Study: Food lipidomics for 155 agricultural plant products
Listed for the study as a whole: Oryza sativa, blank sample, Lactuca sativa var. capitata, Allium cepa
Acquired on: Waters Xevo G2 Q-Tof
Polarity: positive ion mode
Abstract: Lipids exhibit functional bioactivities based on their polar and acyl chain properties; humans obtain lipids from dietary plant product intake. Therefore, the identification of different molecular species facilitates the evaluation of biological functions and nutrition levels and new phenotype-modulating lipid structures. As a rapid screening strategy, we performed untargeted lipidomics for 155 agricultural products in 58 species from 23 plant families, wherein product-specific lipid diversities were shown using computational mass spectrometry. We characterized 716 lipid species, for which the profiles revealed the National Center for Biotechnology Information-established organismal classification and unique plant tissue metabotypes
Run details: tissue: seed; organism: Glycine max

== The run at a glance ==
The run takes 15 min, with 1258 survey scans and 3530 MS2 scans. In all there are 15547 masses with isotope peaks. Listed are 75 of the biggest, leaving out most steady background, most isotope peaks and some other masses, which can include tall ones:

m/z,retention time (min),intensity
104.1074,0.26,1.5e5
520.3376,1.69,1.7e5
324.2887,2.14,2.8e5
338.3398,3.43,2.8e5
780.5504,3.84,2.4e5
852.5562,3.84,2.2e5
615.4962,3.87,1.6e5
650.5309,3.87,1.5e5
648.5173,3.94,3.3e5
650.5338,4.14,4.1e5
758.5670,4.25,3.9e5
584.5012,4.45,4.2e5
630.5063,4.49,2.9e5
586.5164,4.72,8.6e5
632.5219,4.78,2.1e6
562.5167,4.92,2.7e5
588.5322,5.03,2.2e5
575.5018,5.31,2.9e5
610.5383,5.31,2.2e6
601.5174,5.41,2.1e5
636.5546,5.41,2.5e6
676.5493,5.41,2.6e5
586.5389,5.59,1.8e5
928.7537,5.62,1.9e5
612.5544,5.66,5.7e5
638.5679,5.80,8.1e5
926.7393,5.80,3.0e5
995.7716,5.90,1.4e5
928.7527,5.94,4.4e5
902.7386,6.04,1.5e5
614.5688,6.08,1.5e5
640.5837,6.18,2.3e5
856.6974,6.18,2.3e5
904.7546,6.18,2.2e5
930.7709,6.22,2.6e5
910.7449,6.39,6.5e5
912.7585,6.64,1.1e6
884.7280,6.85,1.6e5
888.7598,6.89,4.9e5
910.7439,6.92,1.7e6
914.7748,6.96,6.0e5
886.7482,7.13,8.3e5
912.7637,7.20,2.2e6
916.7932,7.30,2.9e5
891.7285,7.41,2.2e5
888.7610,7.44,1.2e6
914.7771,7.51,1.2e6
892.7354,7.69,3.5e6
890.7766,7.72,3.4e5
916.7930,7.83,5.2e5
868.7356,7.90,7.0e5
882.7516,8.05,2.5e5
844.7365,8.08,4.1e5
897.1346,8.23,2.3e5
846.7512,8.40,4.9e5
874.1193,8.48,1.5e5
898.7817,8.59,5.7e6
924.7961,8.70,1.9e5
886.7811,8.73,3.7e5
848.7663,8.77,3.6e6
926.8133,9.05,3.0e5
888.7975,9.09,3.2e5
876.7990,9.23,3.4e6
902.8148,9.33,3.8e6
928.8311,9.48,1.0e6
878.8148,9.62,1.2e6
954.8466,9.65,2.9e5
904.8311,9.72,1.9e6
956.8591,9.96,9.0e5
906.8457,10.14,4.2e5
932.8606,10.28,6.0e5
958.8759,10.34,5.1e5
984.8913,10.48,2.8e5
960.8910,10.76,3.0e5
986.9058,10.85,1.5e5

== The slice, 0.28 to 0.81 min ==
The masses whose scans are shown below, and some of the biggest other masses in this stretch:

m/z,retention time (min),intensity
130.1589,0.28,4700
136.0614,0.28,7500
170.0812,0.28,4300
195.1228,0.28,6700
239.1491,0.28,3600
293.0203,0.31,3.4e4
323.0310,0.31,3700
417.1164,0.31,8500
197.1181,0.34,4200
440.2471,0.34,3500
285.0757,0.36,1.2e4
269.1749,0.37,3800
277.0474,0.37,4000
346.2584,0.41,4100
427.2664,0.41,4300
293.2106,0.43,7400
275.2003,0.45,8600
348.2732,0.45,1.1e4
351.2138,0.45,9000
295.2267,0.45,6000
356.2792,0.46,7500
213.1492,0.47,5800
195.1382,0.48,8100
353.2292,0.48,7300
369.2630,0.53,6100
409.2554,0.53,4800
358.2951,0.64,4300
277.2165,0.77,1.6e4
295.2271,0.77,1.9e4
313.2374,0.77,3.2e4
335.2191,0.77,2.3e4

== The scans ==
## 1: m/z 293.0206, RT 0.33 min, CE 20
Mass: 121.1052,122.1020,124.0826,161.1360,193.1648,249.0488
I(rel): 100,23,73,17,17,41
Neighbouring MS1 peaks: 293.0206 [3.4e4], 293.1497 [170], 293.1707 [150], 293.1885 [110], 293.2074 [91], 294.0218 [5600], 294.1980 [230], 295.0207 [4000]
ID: Best ion formula, uncertain: C15H10KO4+. Another ion of the same compound would help confirm this. Much of the strong signal is not assigned to this ion.

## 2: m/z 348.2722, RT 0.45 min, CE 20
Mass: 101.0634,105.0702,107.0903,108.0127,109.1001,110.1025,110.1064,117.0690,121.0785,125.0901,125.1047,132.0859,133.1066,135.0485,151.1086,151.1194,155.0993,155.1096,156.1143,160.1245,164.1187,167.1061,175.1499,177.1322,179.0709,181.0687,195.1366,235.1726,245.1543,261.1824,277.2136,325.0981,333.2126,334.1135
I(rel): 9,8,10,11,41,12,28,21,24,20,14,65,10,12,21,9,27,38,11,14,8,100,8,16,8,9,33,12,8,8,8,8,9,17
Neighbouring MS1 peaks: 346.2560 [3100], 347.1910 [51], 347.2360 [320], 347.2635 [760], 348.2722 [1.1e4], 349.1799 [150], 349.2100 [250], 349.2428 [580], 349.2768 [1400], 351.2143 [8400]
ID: Fragments with one fitting formula: 117.0690 C9H9+, 105.0702 C8H9+.

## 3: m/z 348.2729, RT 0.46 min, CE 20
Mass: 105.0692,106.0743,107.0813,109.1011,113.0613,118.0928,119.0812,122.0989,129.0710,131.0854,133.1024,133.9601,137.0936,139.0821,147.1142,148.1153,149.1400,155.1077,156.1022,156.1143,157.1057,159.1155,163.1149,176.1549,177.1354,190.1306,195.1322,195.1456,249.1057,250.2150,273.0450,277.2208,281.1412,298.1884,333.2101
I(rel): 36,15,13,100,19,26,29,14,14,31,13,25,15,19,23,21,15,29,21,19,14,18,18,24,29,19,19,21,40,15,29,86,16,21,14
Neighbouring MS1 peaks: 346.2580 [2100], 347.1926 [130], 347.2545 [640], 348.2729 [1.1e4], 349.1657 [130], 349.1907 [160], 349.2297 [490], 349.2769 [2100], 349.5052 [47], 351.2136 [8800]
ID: Fragments with one fitting formula: 149.1400 C5H17N4O+, 131.0854 C10H11+, 119.0812 C4H11N2O2+, 109.1011 C8H13+, 107.0813 C3H11N2O2+, 105.0692 C8H9+.

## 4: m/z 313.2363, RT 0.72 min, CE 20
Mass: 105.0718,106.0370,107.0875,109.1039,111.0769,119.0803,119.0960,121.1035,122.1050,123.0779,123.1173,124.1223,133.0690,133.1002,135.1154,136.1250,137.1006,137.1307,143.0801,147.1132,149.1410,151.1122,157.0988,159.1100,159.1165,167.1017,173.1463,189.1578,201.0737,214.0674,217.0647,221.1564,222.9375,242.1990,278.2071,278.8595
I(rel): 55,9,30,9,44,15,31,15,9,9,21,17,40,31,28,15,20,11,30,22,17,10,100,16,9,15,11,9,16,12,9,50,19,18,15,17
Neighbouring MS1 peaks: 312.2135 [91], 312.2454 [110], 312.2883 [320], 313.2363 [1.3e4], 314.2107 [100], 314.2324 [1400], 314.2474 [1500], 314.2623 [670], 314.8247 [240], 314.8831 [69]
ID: Best ion formula, uncertain: C18H33O4+. Much of the strong signal is not assigned to this ion.

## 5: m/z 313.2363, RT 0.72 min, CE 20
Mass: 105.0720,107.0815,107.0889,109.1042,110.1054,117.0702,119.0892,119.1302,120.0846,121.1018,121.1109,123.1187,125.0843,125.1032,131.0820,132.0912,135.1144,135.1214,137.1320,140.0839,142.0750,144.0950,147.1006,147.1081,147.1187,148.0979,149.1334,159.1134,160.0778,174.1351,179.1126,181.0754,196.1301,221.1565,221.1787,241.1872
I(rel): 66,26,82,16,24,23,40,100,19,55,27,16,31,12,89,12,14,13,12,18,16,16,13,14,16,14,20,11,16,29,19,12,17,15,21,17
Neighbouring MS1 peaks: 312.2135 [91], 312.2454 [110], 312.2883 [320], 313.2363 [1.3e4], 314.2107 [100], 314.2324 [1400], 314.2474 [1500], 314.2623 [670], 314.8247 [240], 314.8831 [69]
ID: Best ion formula, uncertain: C18H33O4+. Much of the strong signal is not assigned to this ion.

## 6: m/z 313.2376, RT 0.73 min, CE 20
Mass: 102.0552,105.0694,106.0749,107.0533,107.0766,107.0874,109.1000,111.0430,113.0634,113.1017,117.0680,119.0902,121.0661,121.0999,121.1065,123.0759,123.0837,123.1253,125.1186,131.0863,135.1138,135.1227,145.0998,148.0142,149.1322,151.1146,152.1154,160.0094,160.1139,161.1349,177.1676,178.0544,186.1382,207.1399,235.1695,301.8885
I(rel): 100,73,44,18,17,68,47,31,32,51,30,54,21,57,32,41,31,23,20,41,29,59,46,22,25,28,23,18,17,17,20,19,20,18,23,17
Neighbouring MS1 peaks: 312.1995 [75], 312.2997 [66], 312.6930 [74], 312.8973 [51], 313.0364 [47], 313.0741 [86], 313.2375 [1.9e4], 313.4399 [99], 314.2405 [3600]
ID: Best ion formula, uncertain: C18H33O4+. The call may need more than this one scan. Much of the strong signal is not assigned to this ion.

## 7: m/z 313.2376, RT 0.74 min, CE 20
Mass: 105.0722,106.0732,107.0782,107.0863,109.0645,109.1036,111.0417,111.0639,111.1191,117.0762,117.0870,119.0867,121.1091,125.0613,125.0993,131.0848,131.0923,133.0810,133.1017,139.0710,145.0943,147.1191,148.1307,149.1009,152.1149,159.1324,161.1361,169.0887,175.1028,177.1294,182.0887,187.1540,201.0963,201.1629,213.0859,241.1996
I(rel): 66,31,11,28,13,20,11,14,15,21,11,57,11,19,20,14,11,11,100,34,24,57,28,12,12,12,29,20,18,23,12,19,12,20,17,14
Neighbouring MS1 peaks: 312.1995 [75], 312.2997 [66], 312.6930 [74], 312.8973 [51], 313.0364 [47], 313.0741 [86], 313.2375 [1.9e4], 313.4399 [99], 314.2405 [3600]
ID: Best ion formula, uncertain: C18H33O4+. The call may need more than this one scan. Much of the strong signal is not assigned to this ion.

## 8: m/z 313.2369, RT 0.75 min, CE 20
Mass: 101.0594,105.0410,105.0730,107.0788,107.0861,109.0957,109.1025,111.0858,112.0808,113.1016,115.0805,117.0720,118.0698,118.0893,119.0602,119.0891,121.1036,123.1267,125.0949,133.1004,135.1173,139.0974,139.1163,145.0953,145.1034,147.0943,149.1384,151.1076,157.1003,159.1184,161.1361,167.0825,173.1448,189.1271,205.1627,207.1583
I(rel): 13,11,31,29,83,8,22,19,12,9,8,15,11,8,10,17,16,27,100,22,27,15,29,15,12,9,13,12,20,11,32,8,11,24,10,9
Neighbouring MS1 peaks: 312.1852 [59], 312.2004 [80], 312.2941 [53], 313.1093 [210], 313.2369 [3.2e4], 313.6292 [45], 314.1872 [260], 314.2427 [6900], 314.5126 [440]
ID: Best ion formula, uncertain: C18H33O4+. Much of the strong signal is not assigned to this ion.

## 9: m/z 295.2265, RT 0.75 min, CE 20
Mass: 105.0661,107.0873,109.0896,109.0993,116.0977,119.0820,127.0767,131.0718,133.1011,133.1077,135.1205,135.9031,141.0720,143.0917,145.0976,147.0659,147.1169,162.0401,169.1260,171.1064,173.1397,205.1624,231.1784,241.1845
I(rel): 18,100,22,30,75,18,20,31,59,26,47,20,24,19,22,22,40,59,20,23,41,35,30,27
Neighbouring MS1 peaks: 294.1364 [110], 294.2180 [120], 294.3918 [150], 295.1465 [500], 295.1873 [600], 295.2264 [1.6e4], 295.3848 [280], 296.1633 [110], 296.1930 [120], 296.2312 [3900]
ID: Best ion formula, uncertain: C18H31O3+. The call may need more than this one scan. Much of the strong signal is not assigned to this ion.

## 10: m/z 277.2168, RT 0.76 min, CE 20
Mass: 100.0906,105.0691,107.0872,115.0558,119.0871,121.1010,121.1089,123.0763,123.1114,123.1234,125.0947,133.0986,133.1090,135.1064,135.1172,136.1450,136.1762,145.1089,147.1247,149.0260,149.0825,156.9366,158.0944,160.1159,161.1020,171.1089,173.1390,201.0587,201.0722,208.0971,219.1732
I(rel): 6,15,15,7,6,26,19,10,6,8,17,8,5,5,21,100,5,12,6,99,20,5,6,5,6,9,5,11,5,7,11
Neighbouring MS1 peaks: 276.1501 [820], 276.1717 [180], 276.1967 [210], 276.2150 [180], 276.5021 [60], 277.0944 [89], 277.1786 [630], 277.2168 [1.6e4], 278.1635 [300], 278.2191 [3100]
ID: Best ion formula, uncertain: C18H29O2+. The call may need more than this one scan. Much of the strong signal is not assigned to this ion.

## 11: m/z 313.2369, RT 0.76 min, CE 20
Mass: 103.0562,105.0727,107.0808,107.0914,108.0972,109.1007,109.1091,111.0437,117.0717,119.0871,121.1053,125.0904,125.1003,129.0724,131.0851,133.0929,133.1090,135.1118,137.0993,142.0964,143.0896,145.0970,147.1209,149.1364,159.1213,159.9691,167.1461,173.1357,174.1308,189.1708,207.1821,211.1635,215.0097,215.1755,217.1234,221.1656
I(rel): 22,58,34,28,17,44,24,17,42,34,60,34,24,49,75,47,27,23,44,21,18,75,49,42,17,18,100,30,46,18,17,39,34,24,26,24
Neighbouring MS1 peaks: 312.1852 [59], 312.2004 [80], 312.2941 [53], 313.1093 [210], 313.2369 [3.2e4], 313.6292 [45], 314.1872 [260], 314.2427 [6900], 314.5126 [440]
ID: Best ion formula, uncertain: C18H33O4+. The call may need more than this one scan. Much of the strong signal is not assigned to this ion.

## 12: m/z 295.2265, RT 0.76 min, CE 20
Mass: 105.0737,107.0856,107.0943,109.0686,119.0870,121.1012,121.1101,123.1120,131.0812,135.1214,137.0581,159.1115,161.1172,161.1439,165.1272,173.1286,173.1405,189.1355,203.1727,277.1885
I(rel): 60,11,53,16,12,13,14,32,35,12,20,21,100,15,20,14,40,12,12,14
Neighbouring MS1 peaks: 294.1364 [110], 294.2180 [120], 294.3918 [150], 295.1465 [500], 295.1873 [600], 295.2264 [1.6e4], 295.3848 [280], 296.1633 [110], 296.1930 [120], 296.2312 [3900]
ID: Best ion formula, uncertain: C18H31O3+. The call may need more than this one scan. Much of the strong signal is not assigned to this ion.

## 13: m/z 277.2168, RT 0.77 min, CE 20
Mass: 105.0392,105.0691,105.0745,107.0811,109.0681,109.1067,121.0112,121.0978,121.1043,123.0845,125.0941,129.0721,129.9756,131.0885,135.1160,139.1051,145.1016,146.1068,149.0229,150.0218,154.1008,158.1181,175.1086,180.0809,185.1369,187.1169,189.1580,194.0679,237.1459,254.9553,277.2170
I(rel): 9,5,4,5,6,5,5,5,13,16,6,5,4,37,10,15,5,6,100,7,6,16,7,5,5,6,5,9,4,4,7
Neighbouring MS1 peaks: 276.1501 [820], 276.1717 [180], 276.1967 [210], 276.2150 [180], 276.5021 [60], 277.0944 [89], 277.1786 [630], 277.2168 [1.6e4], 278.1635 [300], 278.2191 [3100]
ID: Best ion formula, uncertain: C18H29O2+. The call may need more than this one scan. Much of the strong signal is not assigned to this ion.

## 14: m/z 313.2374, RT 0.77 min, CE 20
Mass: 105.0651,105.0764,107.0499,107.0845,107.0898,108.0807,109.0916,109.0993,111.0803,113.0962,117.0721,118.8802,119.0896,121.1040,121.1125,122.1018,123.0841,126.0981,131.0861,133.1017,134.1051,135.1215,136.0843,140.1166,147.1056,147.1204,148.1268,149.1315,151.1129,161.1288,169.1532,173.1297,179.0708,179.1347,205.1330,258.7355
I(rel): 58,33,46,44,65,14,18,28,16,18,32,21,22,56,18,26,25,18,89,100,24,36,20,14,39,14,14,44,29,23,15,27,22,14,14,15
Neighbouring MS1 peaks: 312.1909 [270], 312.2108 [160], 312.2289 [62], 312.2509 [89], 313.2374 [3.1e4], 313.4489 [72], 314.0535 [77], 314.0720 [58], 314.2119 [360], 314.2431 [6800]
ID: Fragments with one fitting formula: 108.0807 C7H10N+, 107.0499 C7H7O+, 105.0651 C3H9N2O2+.

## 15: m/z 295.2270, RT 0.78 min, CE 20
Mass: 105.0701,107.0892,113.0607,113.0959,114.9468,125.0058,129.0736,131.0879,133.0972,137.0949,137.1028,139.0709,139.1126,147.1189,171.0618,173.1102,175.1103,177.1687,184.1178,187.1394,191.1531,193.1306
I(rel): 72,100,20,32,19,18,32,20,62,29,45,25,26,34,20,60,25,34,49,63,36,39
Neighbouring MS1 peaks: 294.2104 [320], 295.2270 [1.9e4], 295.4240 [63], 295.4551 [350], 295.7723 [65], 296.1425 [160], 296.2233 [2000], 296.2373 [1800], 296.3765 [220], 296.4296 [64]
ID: Fragments with one fitting formula: 139.1126 C9H15O+, 113.0607 C6H9O2+, 105.0701 C8H9+.

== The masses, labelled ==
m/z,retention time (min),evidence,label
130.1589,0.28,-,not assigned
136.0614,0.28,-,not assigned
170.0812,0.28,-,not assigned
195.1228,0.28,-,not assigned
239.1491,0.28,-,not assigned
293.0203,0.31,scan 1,tentatively C15H10KO4+ (the spectrum may be mixed)
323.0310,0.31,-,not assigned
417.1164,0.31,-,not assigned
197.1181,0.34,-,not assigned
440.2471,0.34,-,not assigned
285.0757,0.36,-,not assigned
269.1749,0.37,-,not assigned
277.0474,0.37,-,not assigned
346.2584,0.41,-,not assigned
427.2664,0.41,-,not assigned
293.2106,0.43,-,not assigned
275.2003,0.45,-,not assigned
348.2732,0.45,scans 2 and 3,not assigned
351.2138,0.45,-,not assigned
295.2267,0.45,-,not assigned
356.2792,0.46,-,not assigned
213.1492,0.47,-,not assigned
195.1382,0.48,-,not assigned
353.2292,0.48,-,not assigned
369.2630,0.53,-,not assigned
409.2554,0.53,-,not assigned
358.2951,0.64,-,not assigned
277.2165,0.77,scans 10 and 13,tentatively C18H29O2+ (the spectrum may be mixed)
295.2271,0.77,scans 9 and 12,tentatively C18H31O3+ (the spectrum may be mixed)
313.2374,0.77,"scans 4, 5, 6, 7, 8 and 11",tentatively C18H33O4+ (the spectrum may be mixed)
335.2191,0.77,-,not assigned